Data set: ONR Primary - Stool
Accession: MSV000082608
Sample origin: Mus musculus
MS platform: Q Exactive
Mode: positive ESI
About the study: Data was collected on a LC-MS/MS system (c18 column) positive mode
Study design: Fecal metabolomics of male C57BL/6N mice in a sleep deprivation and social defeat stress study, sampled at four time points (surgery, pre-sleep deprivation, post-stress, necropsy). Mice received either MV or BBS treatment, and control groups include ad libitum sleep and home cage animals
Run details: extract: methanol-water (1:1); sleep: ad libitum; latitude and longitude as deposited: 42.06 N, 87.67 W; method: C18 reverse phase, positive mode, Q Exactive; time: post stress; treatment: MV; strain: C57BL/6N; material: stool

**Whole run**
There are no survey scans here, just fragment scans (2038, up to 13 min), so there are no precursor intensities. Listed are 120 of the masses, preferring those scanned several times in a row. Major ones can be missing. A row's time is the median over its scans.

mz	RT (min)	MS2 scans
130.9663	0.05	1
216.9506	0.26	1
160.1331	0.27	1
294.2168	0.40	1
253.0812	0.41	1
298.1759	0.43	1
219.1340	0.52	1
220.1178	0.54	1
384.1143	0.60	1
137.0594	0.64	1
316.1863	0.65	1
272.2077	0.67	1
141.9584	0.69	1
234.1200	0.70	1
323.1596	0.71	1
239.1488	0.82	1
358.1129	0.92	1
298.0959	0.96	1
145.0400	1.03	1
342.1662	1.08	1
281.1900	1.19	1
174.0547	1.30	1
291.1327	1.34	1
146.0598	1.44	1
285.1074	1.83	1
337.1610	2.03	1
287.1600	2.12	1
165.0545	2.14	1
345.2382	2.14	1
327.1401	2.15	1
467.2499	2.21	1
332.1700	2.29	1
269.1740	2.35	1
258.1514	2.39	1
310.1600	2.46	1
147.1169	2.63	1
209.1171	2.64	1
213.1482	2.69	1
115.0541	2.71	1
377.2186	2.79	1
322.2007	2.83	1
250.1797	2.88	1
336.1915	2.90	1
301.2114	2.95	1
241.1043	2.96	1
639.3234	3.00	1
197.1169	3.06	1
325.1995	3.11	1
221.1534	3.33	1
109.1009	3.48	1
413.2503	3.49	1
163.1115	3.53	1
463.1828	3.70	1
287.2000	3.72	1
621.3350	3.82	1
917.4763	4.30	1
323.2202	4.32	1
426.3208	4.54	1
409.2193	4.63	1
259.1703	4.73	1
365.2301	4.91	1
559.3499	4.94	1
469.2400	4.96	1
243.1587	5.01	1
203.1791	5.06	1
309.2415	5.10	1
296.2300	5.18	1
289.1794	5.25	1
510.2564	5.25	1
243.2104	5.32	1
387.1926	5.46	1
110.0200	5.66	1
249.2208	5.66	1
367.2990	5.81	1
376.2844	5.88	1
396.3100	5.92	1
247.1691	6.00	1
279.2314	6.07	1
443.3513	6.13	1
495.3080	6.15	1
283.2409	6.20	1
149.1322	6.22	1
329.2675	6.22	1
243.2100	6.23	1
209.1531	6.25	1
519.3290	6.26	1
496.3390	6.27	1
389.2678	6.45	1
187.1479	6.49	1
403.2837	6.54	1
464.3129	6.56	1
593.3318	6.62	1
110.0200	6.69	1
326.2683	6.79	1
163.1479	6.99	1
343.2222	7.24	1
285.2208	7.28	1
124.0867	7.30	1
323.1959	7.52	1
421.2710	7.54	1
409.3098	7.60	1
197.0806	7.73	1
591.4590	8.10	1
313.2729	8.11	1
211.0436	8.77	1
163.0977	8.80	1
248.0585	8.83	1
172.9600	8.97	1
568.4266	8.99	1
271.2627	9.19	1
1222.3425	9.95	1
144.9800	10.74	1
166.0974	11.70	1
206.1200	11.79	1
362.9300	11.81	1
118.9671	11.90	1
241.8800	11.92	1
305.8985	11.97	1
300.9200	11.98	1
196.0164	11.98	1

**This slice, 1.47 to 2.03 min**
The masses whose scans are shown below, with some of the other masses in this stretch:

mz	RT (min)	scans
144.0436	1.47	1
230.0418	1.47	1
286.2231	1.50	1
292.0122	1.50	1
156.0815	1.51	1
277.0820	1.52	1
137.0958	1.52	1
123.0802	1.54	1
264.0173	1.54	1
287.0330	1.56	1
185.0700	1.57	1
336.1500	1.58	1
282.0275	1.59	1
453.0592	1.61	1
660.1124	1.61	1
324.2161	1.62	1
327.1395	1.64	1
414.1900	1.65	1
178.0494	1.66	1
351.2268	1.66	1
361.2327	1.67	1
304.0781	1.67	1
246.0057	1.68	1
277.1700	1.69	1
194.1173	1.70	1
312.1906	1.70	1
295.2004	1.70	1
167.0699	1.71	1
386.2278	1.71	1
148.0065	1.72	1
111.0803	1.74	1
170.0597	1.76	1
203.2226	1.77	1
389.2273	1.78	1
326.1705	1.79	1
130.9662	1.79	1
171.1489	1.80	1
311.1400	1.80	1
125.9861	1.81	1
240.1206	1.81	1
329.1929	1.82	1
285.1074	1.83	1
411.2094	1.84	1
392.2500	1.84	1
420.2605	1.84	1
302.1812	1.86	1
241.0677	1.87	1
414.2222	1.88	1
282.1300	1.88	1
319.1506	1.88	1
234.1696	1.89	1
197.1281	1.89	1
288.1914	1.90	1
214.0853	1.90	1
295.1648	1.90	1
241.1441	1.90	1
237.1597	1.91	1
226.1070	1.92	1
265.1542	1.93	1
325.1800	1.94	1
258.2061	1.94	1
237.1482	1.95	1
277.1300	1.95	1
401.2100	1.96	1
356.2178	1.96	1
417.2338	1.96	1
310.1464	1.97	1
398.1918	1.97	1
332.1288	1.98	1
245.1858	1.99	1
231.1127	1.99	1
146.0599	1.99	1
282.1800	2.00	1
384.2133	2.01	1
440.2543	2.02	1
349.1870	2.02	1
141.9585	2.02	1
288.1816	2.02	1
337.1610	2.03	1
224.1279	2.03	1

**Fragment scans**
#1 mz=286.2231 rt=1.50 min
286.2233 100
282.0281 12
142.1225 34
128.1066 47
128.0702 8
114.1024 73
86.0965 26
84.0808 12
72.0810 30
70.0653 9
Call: Ion formula probably C13H28N5O2+.
Structure candidates for C13H27N5O2 [M+H]+, most likely first:
- CC(=O)NC(CC(C)C)C(=O)NCCCCNC(=N)N (in silico): 0.16
- something else: 0.84
Peak formulas, by exact mass:
- m/z 70.0653 C4H8N+
- m/z 72.0810 C4H10N+
- m/z 84.0808 C5H10N+
- m/z 86.0965 C5H12N+
- m/z 114.1024 C5H12N3+
- m/z 128.0702 C6H10NO2+
- m/z 128.1066 C7H14NO+
- m/z 142.1225 C8H16NO+
- m/z 286.2233 precursor

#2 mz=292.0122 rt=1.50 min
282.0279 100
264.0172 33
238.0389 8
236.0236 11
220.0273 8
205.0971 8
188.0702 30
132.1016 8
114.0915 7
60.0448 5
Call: Losses from the precursor: CO to 264.0172. Formula: undetermined. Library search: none.

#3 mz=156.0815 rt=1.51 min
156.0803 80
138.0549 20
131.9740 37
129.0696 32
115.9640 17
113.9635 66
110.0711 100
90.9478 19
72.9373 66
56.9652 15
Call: Ion formula probably C11H10N+. Some main peaks are unassigned, so the spectrum may be mixed.

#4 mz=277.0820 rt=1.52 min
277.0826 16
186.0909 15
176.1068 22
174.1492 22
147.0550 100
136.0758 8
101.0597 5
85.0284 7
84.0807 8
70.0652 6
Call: Low-mass fragments fit 136.0758 C8H10NO+, 85.0284 C4H5O2+, 70.0652 C4H8N+. Tentative formulas, best first: C13H13N2O5+, score 0.35. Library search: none.

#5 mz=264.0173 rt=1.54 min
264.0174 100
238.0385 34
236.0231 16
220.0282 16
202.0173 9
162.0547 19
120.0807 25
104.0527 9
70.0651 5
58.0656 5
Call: Losses from the precursor: CO to 236.0231, CO2 to 220.0282. Low-mass fragments fit 70.0651 C4H8N+, 58.0656 C3H8N+. Possible markers: 70.0651 (proline immonium). Formula: undetermined. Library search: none.

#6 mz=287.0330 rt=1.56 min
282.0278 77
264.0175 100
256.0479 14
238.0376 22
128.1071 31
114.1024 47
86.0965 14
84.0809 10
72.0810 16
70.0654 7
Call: Low-mass fragments fit 86.0965 C5H12N+, 84.0809 C5H10N+, 72.0810 C4H10N+, 70.0654 C4H8N+. Formula: undetermined. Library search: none.

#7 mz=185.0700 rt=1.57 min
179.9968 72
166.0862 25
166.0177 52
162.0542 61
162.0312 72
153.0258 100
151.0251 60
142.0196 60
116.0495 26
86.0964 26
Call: Low-mass fragments fit 116.0495 C8H6N+. Formula: undetermined. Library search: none.

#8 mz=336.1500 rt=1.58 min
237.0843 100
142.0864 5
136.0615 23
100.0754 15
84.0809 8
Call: Low-mass fragments fit 136.0615 C5H6N5+, 100.0754 C5H10NO+, 84.0809 C5H10N+. Possible markers: 136.0615 (protonated adenine). Formula: undetermined. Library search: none.

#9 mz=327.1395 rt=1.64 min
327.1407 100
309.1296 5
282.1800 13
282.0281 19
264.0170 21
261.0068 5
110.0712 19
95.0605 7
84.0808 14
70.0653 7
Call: Losses from the precursor: H2O to 309.1296. Low-mass fragments fit 110.0712 C5H8N3+, 95.0605 C5H7N2+, 84.0808 C5H10N+, 70.0653 C4H8N+. Possible markers: 110.0712 (histidine immonium), 84.0808 (lysine or pipecolate immonium), 70.0653 (proline immonium). Formula: undetermined. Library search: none.

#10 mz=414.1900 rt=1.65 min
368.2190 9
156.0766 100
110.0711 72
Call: Low-mass fragments fit 156.0766 C6H10N3O2+, 110.0711 C5H8N3+. Possible markers: 110.0711 (histidine immonium). Formula: undetermined. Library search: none.

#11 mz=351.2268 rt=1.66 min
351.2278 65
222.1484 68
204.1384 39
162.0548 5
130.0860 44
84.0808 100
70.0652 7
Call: Tentative formulas, best first: C19H31N2O4+, score 0.87. Top candidate: [M+H]+ of C19H30N2O4. Under C19H31N2O4+: peaks explained: 222.1484 C13H20NO2+, 204.1384 C13H18NO+, 162.0548 C9H8NO2+, 130.0860 C6H12NO2+, 84.0808 C5H10N+, 70.0652 C4H8N+. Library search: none.

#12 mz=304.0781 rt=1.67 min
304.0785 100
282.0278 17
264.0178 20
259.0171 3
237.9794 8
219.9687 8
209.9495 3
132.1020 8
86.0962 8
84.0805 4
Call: Low-mass fragments fit 132.1020 C6H14NO2+, 86.0962 C5H12N+, 84.0805 C5H10N+. Possible markers: 86.0962 (leucine or isoleucine immonium), 84.0805 (lysine or pipecolate immonium). Formula: undetermined. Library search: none.

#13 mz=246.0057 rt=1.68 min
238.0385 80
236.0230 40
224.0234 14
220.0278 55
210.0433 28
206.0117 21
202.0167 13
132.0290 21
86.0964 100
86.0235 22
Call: Losses from the precursor: CO2 to 202.0167. Low-mass fragments fit 86.0235 C3H4NO2+. Formula: undetermined. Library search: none.

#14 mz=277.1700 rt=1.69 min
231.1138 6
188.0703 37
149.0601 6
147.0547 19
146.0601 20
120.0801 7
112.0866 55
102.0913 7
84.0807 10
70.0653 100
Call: Low-mass fragments fit 120.0801 C8H10N+, 112.0866 C5H10N3+, 102.0913 C5H12NO+, 84.0807 C5H10N+, 70.0653 C4H8N+. Possible markers: 70.0653 (proline immonium). Formula: undetermined. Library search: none.

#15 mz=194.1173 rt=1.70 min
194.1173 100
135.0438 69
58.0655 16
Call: Tentatively (4-carboxyphenyl)methyl-trimethylazanium, C[N+](C)(C)Cc1ccc(C(=O)O)cc1 or a related isomer (C11H16NO2, [M]+).
Structure candidates for C11H16NO2 [M]+, most likely first:
- (4-carboxyphenyl)methyl-trimethylazanium, C[N+](C)(C)Cc1ccc(C(=O)O)cc1: 0.50
- (3-carboxyphenyl)methyl-trimethylazanium, C[N+](C)(C)Cc1cccc(C(=O)O)c1: 0.06
- something else: 0.44
Peak formulas, by exact mass:
- m/z 58.0655 C3H8N+
- m/z 135.0438 C8H7O2+ loss of C3H9N
- m/z 194.1173 precursor

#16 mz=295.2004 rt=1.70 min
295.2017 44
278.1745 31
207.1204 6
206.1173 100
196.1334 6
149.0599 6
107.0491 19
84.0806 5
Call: Ion formula C16H27N2O3+; adduct and structure open. A better scan would help confirm this.
Peak formulas, by exact mass:
- m/z 84.0806 C5H10N+
- m/z 107.0491 C7H7O+
- m/z 149.0599 C9H9O2+
- m/z 196.1334 C11H18NO2+ loss of C5H9NO
- m/z 206.1173 C12H16NO2+ loss of C4H11NO
- m/z 278.1745 C16H24NO3+ loss of NH3
- m/z 295.2017 precursor

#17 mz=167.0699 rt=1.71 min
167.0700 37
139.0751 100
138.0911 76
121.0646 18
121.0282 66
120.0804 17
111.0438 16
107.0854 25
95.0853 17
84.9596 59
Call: Losses from the precursor: CO to 139.0751, CH2O2 to 121.0646, C2H6O to 121.0282. Low-mass fragments fit 121.0646 C8H9O+, 111.0438 C6H7O2+, 107.0854 C8H11+, 95.0853 C7H11+. Formula: undetermined. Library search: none.

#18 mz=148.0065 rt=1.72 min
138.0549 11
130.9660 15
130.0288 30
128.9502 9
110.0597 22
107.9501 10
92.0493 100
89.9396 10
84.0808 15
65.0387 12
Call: Formula: undetermined. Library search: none.

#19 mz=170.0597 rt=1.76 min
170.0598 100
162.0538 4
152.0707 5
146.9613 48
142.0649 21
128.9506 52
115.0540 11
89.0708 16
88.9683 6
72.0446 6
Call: Ion formula C11H8NO+; adduct and structure open. A better scan would help confirm this.

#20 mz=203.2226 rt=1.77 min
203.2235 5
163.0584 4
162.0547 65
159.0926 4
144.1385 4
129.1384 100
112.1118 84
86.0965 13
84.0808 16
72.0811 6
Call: [M+H]+ of C10H26N4, probably Spermine, NCCCNCCCCNCCCN. Some main peaks are unassigned, so the spectrum may be mixed.

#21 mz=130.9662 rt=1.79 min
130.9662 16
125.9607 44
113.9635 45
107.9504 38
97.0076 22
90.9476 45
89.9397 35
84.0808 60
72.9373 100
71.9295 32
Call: Likely inorganic or metal-containing ion.

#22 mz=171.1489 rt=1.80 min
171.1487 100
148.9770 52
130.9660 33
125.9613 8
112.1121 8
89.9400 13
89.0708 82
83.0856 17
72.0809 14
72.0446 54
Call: Tentatively 3-Cyclohexyl-1,1-dimethylurea, CN(C)C(=O)NC1CCCCC1 (C9H18N2O, [M+H]+).
Structure candidates for C9H18N2O [M+H]+, most likely first:
- 3-Cyclohexyl-1,1-dimethylurea, CN(C)C(=O)NC1CCCCC1: 0.59
- something else: 0.41
Peak formulas, by exact mass:
- m/z 72.0446 C3H6NO+ loss of C6H13N
- m/z 72.0809 C4H10N+ loss of C5H9NO
- m/z 83.0856 C6H11+ loss of C3H8N2O
- m/z 89.0708 C3H9N2O+ loss of C6H10
- m/z 112.1121 C7H14N+ loss of C2H5NO
- m/z 171.1487 precursor

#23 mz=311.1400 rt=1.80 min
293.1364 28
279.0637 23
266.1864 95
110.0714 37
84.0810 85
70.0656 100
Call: Low-mass fragments fit 110.0714 C5H8N3+, 84.0810 C5H10N+, 70.0656 C4H8N+. Possible markers: 110.0714 (histidine immonium), 84.0810 (lysine or pipecolate immonium), 70.0656 (proline immonium). Formula: undetermined. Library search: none.

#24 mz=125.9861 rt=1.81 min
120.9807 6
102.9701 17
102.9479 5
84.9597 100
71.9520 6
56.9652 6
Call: Probably not a sample metabolite as such: calcium adduct ion, CaC3H4NO2+.

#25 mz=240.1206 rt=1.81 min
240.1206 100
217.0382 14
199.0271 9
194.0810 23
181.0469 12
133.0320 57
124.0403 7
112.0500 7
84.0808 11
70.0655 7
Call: Losses from the precursor: C3H9N to 181.0469. Low-mass fragments fit 84.0808 C5H10N+, 70.0655 C4H8N+. Possible markers: 84.0808 (lysine or pipecolate immonium). Formula: undetermined. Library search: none.

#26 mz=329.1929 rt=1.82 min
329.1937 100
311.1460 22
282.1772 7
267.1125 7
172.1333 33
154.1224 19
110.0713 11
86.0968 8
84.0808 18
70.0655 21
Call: Low-mass fragments fit 154.1224 C9H16NO+, 110.0713 C5H8N3+, 86.0968 C5H12N+, 84.0808 C5H10N+, 70.0655 C4H8N+. Possible markers: 110.0713 (histidine immonium), 86.0968 (leucine or isoleucine immonium), 84.0808 (lysine or pipecolate immonium). Formula: undetermined. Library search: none.

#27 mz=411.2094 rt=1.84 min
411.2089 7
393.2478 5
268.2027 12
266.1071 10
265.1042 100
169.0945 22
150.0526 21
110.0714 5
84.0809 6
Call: C18H32N2NaO7+; most likely C18H32N2O7 as [M+Na]+. No structure assigned. This ion alone may not settle the call.
Peak formulas, by exact mass:
- m/z 84.0809 C5H10N+
- m/z 150.0526 C6H9NNaO2+
- m/z 169.0945 C6H14N2NaO2+
- m/z 265.1042 C12H18NaO5+
- m/z 268.2027 C17H27NNa+
- m/z 411.2089 precursor

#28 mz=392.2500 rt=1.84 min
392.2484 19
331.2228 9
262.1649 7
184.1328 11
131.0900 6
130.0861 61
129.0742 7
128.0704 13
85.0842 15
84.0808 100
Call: Low-mass fragments fit 130.0861 C6H12NO2+, 128.0704 C6H10NO2+, 84.0808 C5H10N+. Possible markers: 84.0808 (lysine or pipecolate immonium). Formula: undetermined. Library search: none.

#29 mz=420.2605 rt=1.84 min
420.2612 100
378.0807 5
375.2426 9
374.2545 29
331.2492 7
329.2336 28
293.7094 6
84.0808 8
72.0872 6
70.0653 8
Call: Losses from the precursor: CH2O2 to 374.2545. Low-mass fragments fit 84.0808 C5H10N+, 70.0653 C4H8N+. Possible markers: 84.0808 (lysine or pipecolate immonium), 70.0653 (proline immonium). Formula: undetermined. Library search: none.

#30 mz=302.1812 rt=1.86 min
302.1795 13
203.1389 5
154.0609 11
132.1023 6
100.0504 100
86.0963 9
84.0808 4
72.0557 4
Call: Ion formula probably C12H24N5O4+.
Peak formulas, by exact mass:
- m/z 84.0808 C5H10N+
- m/z 86.0963 C5H12N+
- m/z 100.0504 C3H6N3O+
- m/z 132.1023 C6H14NO2+
- m/z 154.0609 C6H8N3O2+
- m/z 203.1389 C9H19N2O3+ loss of C3H5N3O
- m/z 302.1795 precursor

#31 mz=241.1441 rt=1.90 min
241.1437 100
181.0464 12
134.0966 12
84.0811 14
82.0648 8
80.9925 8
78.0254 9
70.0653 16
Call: Ion formula probably C14H17N4+.
Structure candidates for C14H16N4 [M+H]+, most likely first:
- N#Cc1nc(CC2CCCCN2)n2ccccc12: 0.11
- something else: 0.89
Peak formulas, by exact mass:
- m/z 70.0653 C4H8N+
- m/z 82.0648 C5H8N+
- m/z 84.0811 C5H10N+
- m/z 134.0966 C9H12N+
- m/z 241.1437 precursor

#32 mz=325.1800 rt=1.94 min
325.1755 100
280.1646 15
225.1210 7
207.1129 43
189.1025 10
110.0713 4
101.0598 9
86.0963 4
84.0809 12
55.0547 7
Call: Low-mass fragments fit 110.0713 C5H8N3+, 101.0598 C5H9O2+, 86.0963 C5H12N+, 84.0809 C5H10N+, 55.0547 C4H7+. Possible markers: 84.0809 (lysine or pipecolate immonium). Formula: undetermined. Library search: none.

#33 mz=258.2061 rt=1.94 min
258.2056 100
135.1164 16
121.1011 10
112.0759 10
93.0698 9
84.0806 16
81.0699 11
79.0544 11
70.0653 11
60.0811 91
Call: Ion formula C14H28NO3+; adduct and structure open.
Peak formulas, by exact mass:
- m/z 60.0811 C3H10N+
- m/z 70.0653 C4H8N+
- m/z 79.0544 C6H7+
- m/z 81.0699 C6H9+
- m/z 84.0806 C5H10N+
- m/z 93.0698 C7H9+
- m/z 112.0759 C6H10NO+
- m/z 121.1011 C9H13+
- m/z 135.1164 C10H15+
- m/z 258.2056 precursor

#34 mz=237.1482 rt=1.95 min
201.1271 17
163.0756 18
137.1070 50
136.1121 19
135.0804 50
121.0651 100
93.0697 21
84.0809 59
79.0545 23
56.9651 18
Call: Losses from the precursor: 2 H2O to 201.1271. Low-mass fragments fit 135.0804 C9H11O+, 121.0651 C8H9O+, 93.0697 C7H9+, 84.0809 C5H10N+, 79.0545 C6H7+. Possible markers: 84.0809 (lysine or pipecolate immonium). Formula: undetermined. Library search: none.

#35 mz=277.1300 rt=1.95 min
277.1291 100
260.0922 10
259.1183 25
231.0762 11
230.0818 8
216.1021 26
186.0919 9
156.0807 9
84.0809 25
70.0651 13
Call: Tentative formulas, best first: C13H17N4O3+, score 0.65. Top candidate: [M+H]+ of C13H16N4O3. Under C13H17N4O3+: assigned product ions: 259.1183 C13H15N4O2+, 231.0762 C12H11N2O3+, 186.0919 C12H12NO+, 156.0807 C11H10N+, 84.0809 C5H10N+, 70.0651 C4H8N+. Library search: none.

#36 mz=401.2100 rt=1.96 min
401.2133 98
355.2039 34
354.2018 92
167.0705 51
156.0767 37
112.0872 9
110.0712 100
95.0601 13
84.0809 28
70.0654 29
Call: Low-mass fragments fit 167.0705 C9H11O3+, 156.0767 C6H10N3O2+, 112.0872 C5H10N3+, 110.0712 C5H8N3+, 95.0601 C5H7N2+, 84.0809 C5H10N+, 70.0654 C4H8N+. Possible markers: 110.0712 (histidine immonium), 84.0809 (lysine or pipecolate immonium), 70.0654 (proline immonium). Formula: undetermined. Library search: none.

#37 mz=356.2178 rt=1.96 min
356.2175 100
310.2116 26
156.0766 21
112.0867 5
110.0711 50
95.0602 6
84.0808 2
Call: C17H30N3O5+; most likely C17H29N3O5 as [M+H]+. No structure assigned.
Peak formulas, by exact mass:
- m/z 84.0808 C5H10N+
- m/z 95.0602 C5H7N2+
- m/z 110.0711 C5H8N3+
- m/z 112.0867 C5H10N3+
- m/z 156.0766 C6H10N3O2+
- m/z 310.2116 C16H28N3O3+ loss of CH2O2
- m/z 356.2175 precursor

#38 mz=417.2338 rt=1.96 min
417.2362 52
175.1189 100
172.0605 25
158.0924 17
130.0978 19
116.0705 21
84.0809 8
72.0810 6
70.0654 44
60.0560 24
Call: C18H33N4O7+; most likely C18H32N4O7 as [M+H]+. No structure assigned. A better scan would help confirm this.
Peak formulas, by exact mass:
- m/z 70.0654 C4H8N+
- m/z 72.0810 C4H10N+
- m/z 84.0809 C5H10N+
- m/z 116.0705 C5H10NO2+
- m/z 130.0978 C5H12N3O+
- m/z 158.0924 C6H12N3O2+
- m/z 172.0605 C7H10NO4+
- m/z 175.1189 C6H15N4O2+
- m/z 417.2362 precursor

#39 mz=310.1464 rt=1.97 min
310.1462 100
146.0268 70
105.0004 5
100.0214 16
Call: Ion formula probably C16H24NO3S+. A better scan would help confirm this.
Peak formulas, by exact mass:
- m/z 100.0214 C4H6NS+
- m/z 105.0004 C3H5O2S+
- m/z 146.0268 C5H8NO2S+
- m/z 310.1462 precursor

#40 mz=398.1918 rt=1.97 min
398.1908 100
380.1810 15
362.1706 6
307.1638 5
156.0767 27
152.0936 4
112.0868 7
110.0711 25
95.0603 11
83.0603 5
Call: C18H28N3O7+; most likely C18H27N3O7 as [M+H]+. No structure assigned. A better scan would help confirm this.
Peak formulas, by exact mass:
- m/z 83.0603 C4H7N2+
- m/z 95.0603 C5H7N2+
- m/z 110.0711 C5H8N3+
- m/z 112.0868 C5H10N3+
- m/z 152.0936 C8H12N2O+•
- m/z 156.0767 C6H10N3O2+
- m/z 307.1638 C16H23N2O4+ loss of C2H5NO3
- m/z 362.1706 C18H24N3O5+ loss of 2 H2O
- m/z 380.1810 C18H26N3O6+ loss of H2O
- m/z 398.1908 precursor

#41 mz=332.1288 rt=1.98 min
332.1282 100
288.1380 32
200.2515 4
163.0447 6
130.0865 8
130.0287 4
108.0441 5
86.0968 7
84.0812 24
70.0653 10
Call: Ion formula probably C16H23NNaO3S+. This ion alone may not settle the call.
Peak formulas, by exact mass:
- m/z 70.0653 C4H8N+
- m/z 84.0812 C5H10N+
- m/z 86.0968 C5H12N+
- m/z 108.0441 C6H6NO+
- m/z 130.0865 C6H12NO2+
- m/z 163.0447 C9H9NS+•
- m/z 288.1380 C15H23NNaOS+ loss of CO2
- m/z 332.1282 precursor

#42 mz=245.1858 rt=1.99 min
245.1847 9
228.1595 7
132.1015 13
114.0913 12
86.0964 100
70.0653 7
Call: C12H25N2O3+; most likely C12H24N2O3 as [M+H]+. No structure assigned.
Structure candidates for C12H24N2O3 [M+H]+, most likely first:
- 2-(6-aminohexanoylamino)-3-methylpentanoic acid, CCC(C)C(NC(=O)CCCCCN)C(=O)O: 0.15
- 2-(6-aminohexanoylamino)-4-methylpentanoic acid, CC(C)CC(NC(=O)CCCCCN)C(=O)O: 0.11
- Leucylleucine, CC(C)CC(N)C(=O)NC(CC(C)C)C(=O)O: 0.03
- something else: 0.71
Peak formulas, by exact mass:
- m/z 70.0653 C4H8N+
- m/z 86.0964 C5H12N+
- m/z 114.0913 C6H12NO+
- m/z 132.1015 C6H14NO2+
- m/z 228.1595 C12H22NO3+ loss of NH3
- m/z 245.1847 precursor

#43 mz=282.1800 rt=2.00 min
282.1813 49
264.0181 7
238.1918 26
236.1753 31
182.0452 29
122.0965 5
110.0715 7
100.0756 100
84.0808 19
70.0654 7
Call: Ion formula C14H24N3O3+; adduct and structure open.
Peak formulas, by exact mass:
- m/z 70.0654 C4H8N+
- m/z 84.0808 C5H10N+
- m/z 100.0756 C5H10NO+
- m/z 110.0715 C5H8N3+
- m/z 122.0965 C8H12N+
- m/z 236.1753 C13H22N3O+ loss of CH2O2
- m/z 238.1918 C13H24N3O+ loss of CO2
- m/z 282.1813 precursor

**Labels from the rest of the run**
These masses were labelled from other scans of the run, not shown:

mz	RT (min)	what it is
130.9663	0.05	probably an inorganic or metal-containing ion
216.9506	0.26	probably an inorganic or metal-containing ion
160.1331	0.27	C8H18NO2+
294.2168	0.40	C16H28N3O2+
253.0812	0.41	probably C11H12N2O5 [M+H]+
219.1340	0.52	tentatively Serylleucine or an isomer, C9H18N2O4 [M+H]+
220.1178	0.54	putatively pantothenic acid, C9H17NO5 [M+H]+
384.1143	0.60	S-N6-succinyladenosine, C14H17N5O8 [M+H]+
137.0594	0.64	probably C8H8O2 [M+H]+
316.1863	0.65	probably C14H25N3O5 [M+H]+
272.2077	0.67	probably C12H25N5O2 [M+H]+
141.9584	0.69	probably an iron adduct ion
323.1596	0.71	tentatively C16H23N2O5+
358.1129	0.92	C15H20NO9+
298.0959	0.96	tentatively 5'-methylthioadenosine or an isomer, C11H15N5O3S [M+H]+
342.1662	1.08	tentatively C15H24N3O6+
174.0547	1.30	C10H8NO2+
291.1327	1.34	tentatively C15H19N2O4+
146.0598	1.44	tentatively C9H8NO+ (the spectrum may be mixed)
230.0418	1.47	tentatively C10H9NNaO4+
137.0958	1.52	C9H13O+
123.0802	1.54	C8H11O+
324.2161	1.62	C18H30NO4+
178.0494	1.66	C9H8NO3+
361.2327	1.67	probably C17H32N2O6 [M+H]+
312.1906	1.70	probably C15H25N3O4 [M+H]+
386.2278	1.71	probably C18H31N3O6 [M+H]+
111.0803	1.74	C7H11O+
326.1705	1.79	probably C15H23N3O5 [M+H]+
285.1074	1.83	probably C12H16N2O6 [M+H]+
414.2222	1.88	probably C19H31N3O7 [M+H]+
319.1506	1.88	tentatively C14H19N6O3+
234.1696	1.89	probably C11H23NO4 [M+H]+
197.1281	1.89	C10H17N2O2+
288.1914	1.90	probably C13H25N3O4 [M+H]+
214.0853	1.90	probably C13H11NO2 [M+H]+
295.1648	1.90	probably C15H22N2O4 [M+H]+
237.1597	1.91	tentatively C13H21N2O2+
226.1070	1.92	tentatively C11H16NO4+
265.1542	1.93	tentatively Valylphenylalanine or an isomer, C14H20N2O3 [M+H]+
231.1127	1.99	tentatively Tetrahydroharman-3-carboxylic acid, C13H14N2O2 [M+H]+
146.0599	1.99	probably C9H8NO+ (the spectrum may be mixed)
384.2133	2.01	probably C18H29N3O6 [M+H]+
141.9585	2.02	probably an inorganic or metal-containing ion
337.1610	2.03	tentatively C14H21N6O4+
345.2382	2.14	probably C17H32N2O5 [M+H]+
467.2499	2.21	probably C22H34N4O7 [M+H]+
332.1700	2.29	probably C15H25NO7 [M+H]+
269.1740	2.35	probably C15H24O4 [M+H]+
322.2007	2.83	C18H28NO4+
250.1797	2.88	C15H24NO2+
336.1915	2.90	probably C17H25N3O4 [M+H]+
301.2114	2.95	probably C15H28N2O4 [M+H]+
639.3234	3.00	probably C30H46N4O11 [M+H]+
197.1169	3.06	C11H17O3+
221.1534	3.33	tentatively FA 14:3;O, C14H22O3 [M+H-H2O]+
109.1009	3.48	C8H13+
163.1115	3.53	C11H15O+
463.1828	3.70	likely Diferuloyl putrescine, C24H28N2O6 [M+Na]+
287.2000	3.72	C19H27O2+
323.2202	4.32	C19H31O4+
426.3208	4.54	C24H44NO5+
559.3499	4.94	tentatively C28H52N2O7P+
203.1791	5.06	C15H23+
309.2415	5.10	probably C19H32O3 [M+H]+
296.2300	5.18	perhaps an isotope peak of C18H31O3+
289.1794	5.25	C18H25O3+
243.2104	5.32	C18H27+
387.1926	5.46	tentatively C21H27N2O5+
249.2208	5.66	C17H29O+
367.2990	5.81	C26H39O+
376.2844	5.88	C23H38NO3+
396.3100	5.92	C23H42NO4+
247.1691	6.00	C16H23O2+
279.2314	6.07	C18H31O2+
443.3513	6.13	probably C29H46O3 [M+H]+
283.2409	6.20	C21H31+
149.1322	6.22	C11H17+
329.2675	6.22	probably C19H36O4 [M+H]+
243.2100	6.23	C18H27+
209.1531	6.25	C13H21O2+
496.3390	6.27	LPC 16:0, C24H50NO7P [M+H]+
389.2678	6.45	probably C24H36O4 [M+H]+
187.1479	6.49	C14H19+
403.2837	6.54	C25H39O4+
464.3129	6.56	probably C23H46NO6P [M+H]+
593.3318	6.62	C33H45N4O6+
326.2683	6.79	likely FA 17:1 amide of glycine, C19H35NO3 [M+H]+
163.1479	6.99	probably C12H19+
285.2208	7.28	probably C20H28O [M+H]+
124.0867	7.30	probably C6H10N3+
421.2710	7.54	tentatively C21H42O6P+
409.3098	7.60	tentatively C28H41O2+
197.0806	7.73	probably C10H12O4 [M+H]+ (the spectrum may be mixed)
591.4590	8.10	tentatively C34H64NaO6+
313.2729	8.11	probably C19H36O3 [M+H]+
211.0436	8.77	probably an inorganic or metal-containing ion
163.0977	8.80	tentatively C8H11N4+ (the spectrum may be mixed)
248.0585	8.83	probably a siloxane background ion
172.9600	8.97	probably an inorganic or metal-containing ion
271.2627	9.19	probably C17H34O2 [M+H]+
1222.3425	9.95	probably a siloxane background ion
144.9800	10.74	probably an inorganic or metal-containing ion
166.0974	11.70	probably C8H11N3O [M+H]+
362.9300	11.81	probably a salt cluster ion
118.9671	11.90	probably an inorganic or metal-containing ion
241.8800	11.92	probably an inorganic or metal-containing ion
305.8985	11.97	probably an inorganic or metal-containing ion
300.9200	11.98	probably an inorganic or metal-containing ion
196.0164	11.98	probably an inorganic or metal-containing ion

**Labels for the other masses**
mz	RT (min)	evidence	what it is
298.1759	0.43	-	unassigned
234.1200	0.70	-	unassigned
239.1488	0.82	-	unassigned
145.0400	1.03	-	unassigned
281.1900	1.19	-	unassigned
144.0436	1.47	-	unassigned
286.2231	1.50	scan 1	tentatively C13H28N5O2+
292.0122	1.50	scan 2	unassigned
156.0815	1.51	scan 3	tentatively C11H10N+ (the spectrum may be mixed)
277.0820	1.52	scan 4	unassigned
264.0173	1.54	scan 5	unassigned
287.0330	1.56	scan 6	unassigned
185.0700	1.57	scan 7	unassigned
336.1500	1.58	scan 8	unassigned
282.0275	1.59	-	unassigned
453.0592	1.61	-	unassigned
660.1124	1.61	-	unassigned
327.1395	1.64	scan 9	unassigned
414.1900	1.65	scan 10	unassigned
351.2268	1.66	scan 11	unassigned
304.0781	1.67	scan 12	unassigned
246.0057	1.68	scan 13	unassigned
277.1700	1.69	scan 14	unassigned
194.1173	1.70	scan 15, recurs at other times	tentatively (4-carboxyphenyl)methyl-trimethylazanium or an isomer, C11H16NO2 [M]+, usually a lab contaminant (perhaps background, or a peak's tail)
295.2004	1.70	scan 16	probably C16H27N2O3+
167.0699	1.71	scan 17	unassigned
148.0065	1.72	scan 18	unassigned
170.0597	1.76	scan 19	probably C11H8NO+
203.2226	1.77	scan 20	likely Spermine, C10H26N4 [M+H]+ (the spectrum may be mixed)
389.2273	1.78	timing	probably [M+H]+ of the molecule that gives 411.2094 (C18H32N2O7)
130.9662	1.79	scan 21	probably an inorganic or metal-containing ion
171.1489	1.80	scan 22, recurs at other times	tentatively 3-Cyclohexyl-1,1-dimethylurea, C9H18N2O [M+H]+ (perhaps background, or a peak's tail)
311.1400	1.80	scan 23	unassigned
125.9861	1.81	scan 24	probably a calcium adduct ion
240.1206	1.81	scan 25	unassigned
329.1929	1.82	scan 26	unassigned
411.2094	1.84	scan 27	probably C18H32N2O7 [M+Na]+
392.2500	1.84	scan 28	unassigned
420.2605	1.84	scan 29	unassigned
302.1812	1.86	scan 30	tentatively C12H24N5O4+
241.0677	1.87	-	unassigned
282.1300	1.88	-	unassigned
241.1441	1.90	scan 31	tentatively C14H17N4+
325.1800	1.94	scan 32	unassigned
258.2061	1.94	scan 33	C14H28NO3+
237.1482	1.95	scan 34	unassigned
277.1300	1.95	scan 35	unassigned
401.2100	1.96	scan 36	unassigned
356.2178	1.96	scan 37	probably C17H29N3O5 [M+H]+
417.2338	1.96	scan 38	probably C18H32N4O7 [M+H]+
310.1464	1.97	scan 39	tentatively C16H24NO3S+
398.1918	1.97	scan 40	probably C18H27N3O7 [M+H]+
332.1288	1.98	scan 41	tentatively C16H23NNaO3S+
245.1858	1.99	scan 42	probably C12H24N2O3 [M+H]+
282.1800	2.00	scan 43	C14H24N3O3+
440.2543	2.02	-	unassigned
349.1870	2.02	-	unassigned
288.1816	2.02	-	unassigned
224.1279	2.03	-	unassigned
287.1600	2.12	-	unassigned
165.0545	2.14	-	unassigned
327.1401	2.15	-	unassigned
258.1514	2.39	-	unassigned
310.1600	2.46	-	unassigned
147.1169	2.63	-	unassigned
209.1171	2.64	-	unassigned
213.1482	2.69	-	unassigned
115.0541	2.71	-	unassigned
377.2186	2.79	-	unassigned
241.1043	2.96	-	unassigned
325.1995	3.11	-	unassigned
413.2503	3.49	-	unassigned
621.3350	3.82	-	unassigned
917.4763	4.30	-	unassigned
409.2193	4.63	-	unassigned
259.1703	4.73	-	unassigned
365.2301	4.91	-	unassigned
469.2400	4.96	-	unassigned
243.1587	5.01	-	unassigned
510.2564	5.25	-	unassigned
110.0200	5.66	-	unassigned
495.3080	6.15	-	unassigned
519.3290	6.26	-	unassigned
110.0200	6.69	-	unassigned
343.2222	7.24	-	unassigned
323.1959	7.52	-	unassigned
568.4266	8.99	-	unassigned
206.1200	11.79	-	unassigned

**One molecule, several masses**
- At 1.84 min, 2 masses probably come from one molecule, C18H32N2O7: 411.2094 [M+Na]+ and 389.2273 [M+H]+.